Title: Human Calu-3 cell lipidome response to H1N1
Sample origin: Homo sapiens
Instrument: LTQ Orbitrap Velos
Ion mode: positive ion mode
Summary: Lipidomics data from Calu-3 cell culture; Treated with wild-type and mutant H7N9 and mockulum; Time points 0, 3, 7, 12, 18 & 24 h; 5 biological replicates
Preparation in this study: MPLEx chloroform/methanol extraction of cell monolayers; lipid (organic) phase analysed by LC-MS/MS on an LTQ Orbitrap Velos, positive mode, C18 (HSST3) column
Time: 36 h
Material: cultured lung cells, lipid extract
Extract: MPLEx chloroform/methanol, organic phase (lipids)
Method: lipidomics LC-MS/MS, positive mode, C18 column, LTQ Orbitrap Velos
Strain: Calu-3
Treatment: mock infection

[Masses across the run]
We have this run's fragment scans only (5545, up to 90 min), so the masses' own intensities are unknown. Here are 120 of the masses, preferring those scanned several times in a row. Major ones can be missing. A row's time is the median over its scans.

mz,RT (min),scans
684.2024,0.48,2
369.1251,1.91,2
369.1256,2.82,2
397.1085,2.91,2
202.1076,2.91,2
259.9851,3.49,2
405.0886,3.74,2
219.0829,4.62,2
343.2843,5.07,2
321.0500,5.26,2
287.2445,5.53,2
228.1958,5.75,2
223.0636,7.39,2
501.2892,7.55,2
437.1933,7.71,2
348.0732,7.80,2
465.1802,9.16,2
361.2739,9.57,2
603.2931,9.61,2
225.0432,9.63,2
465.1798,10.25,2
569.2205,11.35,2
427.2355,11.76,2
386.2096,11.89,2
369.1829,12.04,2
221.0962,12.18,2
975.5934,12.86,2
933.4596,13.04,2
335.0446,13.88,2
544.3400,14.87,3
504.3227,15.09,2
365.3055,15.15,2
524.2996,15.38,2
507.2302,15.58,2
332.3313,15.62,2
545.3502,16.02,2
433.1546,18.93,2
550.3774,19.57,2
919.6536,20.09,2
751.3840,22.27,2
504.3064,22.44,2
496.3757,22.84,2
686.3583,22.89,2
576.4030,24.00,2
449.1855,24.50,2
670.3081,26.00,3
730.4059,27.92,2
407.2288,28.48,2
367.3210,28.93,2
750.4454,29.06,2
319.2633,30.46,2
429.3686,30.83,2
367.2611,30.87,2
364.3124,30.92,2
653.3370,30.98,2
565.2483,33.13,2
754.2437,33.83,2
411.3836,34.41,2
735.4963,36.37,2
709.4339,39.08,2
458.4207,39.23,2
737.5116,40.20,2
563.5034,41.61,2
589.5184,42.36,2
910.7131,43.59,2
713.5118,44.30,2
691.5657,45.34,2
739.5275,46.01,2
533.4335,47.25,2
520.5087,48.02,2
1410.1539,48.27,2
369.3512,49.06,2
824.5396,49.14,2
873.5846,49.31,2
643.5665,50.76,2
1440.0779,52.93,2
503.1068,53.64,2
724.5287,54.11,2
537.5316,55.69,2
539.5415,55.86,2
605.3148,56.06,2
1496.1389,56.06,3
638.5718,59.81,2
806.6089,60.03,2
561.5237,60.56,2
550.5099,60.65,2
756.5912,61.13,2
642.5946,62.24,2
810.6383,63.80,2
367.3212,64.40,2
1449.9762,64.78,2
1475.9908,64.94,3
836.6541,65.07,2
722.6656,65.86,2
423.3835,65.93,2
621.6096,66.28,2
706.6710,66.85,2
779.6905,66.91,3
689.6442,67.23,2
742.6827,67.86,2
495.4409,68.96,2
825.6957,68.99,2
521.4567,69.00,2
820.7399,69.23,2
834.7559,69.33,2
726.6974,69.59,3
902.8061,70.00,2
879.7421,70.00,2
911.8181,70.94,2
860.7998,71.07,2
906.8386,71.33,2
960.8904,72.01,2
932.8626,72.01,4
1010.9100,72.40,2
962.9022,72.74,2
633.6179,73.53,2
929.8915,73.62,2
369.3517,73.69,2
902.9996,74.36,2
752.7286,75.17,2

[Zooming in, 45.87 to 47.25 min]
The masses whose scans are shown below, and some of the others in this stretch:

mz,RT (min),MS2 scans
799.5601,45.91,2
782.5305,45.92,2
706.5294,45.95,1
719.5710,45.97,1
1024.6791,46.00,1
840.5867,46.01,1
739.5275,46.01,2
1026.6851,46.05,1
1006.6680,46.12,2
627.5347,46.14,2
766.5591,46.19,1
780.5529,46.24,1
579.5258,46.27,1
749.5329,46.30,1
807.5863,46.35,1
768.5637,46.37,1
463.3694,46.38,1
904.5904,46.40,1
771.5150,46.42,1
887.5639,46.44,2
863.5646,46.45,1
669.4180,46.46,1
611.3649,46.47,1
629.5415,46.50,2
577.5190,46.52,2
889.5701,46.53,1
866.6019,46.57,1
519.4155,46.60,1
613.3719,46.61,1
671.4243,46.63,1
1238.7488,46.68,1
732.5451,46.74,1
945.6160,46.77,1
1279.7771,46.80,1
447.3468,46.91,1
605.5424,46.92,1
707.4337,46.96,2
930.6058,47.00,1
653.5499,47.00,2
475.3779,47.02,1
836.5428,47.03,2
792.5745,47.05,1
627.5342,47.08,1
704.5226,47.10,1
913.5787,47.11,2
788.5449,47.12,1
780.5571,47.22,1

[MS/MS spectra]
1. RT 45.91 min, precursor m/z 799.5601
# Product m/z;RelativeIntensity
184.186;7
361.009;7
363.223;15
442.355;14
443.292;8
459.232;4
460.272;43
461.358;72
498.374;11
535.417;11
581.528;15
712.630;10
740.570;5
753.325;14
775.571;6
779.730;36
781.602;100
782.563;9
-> Ion formula probably C43H80N2O9P+. Another ion of the same compound would help confirm this.

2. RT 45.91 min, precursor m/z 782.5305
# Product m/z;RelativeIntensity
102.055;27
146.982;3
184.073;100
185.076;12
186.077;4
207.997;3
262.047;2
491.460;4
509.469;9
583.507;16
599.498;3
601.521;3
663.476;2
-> Ion formula probably C43H77NO9P+.
Assigned peaks: m/z 102.055 C4H8NO2+; m/z 184.073 C5H15NO4P+; m/z 583.507 C39H67O3+

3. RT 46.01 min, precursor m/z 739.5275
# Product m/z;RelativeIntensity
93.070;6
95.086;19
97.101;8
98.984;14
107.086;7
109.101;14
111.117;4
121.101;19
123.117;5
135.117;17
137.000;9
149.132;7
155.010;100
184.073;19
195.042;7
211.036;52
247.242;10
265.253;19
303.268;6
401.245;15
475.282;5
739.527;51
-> Formula candidates: C42H76O8P+ 0.70. Top candidate: [M+H]+ of C42H75O8P. If C42H76O8P+: assigned product ions: 475.282 C24H44O7P+, 401.245 C21H38O5P+, 303.268 C21H35O+, 265.253 C18H33O+, 247.242 C18H31+, 211.036 C6H12O6P+, 195.042 C6H12O5P+, 155.010 C3H8O5P+, 149.132 C11H17+, 137.000 C3H6O4P+, 135.117 C10H15+, 123.117 C9H15+, 121.101 C9H13+, 109.101 C8H13+, 107.086 C8H11+, 98.984 H4O4P+, 97.101 C7H13+, 95.086 C7H11+, 93.070 C7H9+.

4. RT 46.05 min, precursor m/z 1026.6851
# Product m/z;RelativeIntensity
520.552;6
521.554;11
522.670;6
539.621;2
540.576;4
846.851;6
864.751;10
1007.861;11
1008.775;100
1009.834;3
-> Ion formula probably C52H98NO18+. What was isolated is the M+2 isotope of that ion.

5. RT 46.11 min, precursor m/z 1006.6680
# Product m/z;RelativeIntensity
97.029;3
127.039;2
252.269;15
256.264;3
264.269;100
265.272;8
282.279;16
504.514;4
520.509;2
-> Ion C52H96NO17+, likely [M+H-H2O]+ of C52H97NO18; structure open. Estimated probability 0.97. Likely class: Sphingolipids.
Structure candidates for C52H97NO18 [M+H-H2O]+, most likely first: CCCCCCCCCCCCCC=CC(O)C(COC1OC(CO)C(OC2OC(CO)C(OC3OC(CO)C(O)C(O)C3O)C(O)C2O)C(O)C1O)NC(=O)CCCCCCCCCCCCCCC: 0.24; iGb3Cer d18:1/16:0, CCCCCCCCCCCCCC=CC(O)C(COC1OC(CO)C(OC2OC(CO)C(O)C(OC3OC(CO)C(O)C(O)C3O)C2O)C(O)C1O)NC(=O)CCCCCCCCCCCCCCC: 0.06; CCCCCCCCCCCCCC=CC(O)C(COC1OC(COC2OC(COC3OC(CO)C(O)C(O)C3O)C(O)C(O)C2O)C(O)C(O)C1O)NC(=O)CCCCCCCCCCCCCCC: 0.04; something else: 0.66
Assigned peaks: m/z 252.269 C17H34N+; m/z 264.269 C18H34N+; m/z 282.279 C18H36NO+; m/z 504.514 C34H66NO+

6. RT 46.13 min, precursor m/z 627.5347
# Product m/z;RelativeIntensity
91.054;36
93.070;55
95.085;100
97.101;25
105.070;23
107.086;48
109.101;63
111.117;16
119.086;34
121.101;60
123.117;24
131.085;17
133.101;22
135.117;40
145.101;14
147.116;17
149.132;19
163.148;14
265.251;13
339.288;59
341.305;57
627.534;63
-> Ion formula probably C41H71O4+.
Assigned peaks: m/z 91.054 C7H7+; m/z 93.070 C7H9+; m/z 95.085 C7H11+; m/z 97.101 C7H13+; m/z 105.070 C8H9+; m/z 107.086 C8H11+; m/z 109.101 C8H13+; m/z 111.117 C8H15+; m/z 119.086 C9H11+; m/z 121.101 C9H13+; m/z 123.117 C9H15+; m/z 131.085 C10H11+; m/z 133.101 C10H13+; m/z 135.117 C10H15+; m/z 145.101 C11H13+; m/z 149.132 C11H17+; m/z 163.148 C12H19+; m/z 265.251 C18H33O+; m/z 339.288 C21H39O3+; m/z 341.305 C21H41O3+; m/z 627.534 precursor

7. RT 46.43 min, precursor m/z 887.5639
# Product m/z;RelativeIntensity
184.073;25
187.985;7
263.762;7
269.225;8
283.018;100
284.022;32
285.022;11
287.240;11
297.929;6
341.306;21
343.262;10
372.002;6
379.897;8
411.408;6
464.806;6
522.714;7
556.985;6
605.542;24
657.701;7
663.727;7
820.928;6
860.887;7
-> Ion formula probably C47H84O13P+. A better scan would help confirm this.

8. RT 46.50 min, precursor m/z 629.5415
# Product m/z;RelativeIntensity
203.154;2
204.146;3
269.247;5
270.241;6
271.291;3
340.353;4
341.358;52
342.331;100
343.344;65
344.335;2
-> Ion formula probably C41H71O4+. What was isolated is the M+2 isotope of that ion.

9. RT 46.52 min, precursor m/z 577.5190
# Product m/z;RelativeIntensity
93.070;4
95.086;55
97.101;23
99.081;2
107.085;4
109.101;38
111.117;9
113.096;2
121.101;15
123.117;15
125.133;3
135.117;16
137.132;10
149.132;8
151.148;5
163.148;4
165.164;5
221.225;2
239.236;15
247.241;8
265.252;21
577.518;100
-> The ion is C37H69O4+. Estimated probability 1.00. Likely class: Glycerolipids.
Assigned peaks: m/z 93.070 C7H9+; m/z 95.086 C7H11+; m/z 97.101 C7H13+; m/z 107.085 C8H11+; m/z 109.101 C8H13+; m/z 111.117 C8H15+; m/z 113.096 C7H13O+; m/z 121.101 C9H13+; m/z 123.117 C9H15+; m/z 125.133 C9H17+; m/z 135.117 C10H15+; m/z 137.132 C10H17+; m/z 149.132 C11H17+; m/z 151.148 C11H19+; m/z 163.148 C12H19+; m/z 165.164 C12H21+; m/z 221.225 C16H29+; m/z 239.236 C16H31O+; m/z 247.241 C18H31+; m/z 265.252 C18H33O+; m/z 577.518 precursor

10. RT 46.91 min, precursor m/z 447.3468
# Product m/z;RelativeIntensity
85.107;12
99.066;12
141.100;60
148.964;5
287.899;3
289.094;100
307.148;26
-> Ion formula probably C28H47O4+. A better scan would help confirm this. Some main peaks are unassigned, so the spectrum may be mixed.

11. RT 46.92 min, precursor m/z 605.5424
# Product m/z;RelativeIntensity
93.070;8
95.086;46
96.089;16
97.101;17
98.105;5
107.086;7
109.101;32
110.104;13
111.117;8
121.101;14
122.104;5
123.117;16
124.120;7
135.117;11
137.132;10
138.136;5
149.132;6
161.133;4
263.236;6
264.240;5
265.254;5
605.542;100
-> By mass alone: 161.133 C12H17+, 149.132 C11H17+, 137.132 C10H17+, 135.117 C10H15+, 123.117 C9H15+, 121.101 C9H13+, 111.117 C8H15+, 109.101 C8H13+, 107.086 C8H11+, 97.101 C7H13+, 95.086 C7H11+, 93.070 C7H9+.

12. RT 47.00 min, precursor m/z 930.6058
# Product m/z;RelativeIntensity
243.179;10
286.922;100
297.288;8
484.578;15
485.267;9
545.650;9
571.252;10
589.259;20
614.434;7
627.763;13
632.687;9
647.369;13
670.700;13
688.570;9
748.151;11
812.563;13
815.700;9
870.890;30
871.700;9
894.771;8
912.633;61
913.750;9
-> Ion formula probably C49H89NO13P+. A better scan would help confirm this. Some main peaks are unassigned, so the spectrum may be mixed.

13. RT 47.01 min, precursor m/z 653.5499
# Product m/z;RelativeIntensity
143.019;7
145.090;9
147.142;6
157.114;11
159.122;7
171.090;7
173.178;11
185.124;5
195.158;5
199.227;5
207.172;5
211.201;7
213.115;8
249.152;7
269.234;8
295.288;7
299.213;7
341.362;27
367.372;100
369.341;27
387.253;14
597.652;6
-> The ion is C43H73O4+. A better scan would help confirm this. Some main peaks are unassigned, so the spectrum may be mixed.

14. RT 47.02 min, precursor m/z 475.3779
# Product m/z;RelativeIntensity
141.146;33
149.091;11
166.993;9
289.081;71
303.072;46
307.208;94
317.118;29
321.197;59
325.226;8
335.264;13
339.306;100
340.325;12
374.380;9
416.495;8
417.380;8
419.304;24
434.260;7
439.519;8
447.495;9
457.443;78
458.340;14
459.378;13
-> Ion formula probably C30H51O4+. Some main peaks are unassigned, so the spectrum may be mixed.

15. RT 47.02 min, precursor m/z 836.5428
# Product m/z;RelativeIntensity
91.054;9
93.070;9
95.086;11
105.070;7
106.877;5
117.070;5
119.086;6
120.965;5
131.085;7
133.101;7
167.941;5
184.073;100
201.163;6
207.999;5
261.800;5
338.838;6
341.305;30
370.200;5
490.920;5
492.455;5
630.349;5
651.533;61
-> Fragments are those of a phosphatidylserine. Mass fits PS 40:6, C46H78NO10P, as [M+H]+.
Assigned peaks: m/z 91.054 C7H7+; m/z 93.070 C7H9+; m/z 95.086 C7H11+; m/z 105.070 C8H9+; m/z 117.070 C9H9+; m/z 119.086 C9H11+; m/z 131.085 C10H11+; m/z 133.101 C10H13+; m/z 201.163 C15H21+; m/z 341.305 C21H41O3+; m/z 370.200 C15H33NO7P+

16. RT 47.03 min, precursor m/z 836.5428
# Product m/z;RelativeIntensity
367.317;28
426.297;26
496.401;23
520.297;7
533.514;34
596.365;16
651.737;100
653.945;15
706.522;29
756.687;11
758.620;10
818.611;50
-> The ion is C46H79NO10P+. A better scan would help confirm this.

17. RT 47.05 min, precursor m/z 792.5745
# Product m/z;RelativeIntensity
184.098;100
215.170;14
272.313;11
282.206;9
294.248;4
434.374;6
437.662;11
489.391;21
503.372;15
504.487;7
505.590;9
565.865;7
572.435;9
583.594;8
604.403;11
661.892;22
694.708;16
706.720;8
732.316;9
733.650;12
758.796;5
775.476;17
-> Ion formula probably C42H83NO10P+. A better scan would help confirm this.

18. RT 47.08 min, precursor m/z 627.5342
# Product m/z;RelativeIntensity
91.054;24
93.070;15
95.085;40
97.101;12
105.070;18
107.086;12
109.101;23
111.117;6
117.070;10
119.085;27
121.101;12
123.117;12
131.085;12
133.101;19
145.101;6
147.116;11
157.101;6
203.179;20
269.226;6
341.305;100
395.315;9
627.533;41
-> Ion formula probably C41H71O4+.
Assigned peaks: m/z 91.054 C7H7+; m/z 93.070 C7H9+; m/z 95.085 C7H11+; m/z 97.101 C7H13+; m/z 105.070 C8H9+; m/z 107.086 C8H11+; m/z 109.101 C8H13+; m/z 111.117 C8H15+; m/z 117.070 C9H9+; m/z 119.085 C9H11+; m/z 121.101 C9H13+; m/z 123.117 C9H15+; m/z 131.085 C10H11+; m/z 133.101 C10H13+; m/z 145.101 C11H13+; m/z 147.116 C11H15+; m/z 157.101 C12H13+; m/z 203.179 C15H23+; m/z 269.226 C20H29+; m/z 341.305 C21H41O3+; m/z 395.315 C24H43O4+; m/z 627.533 precursor

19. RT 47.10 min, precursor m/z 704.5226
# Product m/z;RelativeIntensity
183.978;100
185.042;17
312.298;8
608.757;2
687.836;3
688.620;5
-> Ion formula probably C38H75NO8P+. A better scan would help confirm this.

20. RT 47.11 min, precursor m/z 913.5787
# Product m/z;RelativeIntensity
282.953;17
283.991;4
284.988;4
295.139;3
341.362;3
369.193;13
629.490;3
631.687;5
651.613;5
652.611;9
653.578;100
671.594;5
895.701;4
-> A weak lead: PI 40:5, C49H85O13P, [M+H]+. A better scan would help confirm this. Estimated probability 0.70.
Assigned peaks: m/z 671.594 C44H79O4+

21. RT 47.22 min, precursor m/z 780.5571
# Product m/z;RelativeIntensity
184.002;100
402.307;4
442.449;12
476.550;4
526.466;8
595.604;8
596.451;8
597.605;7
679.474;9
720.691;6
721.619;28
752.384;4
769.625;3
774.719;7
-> Ion formula probably C44H79NO8P+. A better scan would help confirm this.

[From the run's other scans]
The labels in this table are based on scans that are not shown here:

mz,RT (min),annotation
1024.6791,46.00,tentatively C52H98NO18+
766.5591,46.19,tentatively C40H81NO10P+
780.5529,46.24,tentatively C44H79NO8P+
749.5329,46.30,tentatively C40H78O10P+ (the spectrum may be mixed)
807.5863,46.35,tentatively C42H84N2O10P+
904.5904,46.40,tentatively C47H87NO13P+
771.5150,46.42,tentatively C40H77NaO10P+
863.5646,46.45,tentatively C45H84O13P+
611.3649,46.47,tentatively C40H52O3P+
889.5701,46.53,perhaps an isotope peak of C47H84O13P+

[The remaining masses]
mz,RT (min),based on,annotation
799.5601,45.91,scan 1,tentatively C43H80N2O9P+
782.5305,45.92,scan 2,tentatively C43H77NO9P+
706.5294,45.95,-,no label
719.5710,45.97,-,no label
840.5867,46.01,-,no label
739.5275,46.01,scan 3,no label
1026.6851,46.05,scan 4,perhaps an isotope peak of C52H98NO18+
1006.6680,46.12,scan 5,probably C52H97NO18 [M+H-H2O]+
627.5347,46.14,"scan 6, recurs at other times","tentatively C41H71O4+ (perhaps background, or a peak's tail)"
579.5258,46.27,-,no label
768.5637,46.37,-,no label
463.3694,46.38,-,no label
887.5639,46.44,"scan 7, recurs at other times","tentatively C47H84O13P+ (perhaps background, or a peak's tail)"
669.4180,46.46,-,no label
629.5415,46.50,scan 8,perhaps an isotope peak of C41H71O4+
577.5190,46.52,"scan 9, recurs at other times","C37H69O4+ (perhaps background, or a peak's tail)"
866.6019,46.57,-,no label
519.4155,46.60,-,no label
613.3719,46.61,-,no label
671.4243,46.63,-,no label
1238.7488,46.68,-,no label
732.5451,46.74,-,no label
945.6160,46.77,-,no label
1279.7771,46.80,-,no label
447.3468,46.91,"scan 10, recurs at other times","tentatively C28H47O4+ (the spectrum may be mixed) (perhaps background, or a peak's tail)"
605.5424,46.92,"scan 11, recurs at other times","no label (perhaps background, or a peak's tail)"
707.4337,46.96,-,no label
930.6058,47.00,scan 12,tentatively C49H89NO13P+ (the spectrum may be mixed)
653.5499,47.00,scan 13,probably C43H73O4+ (the spectrum may be mixed)
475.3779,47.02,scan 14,tentatively C30H51O4+ (the spectrum may be mixed)
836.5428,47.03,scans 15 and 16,"PS 40:6, C46H78NO10P [M+H]+"
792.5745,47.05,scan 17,tentatively C42H83NO10P+
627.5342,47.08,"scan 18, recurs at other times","tentatively C41H71O4+ (perhaps background, or a peak's tail)"
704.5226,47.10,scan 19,tentatively C38H75NO8P+
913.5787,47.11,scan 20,"tentatively PI 40:5, C49H85O13P [M+H]+"
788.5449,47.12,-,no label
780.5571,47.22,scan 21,tentatively C44H79NO8P+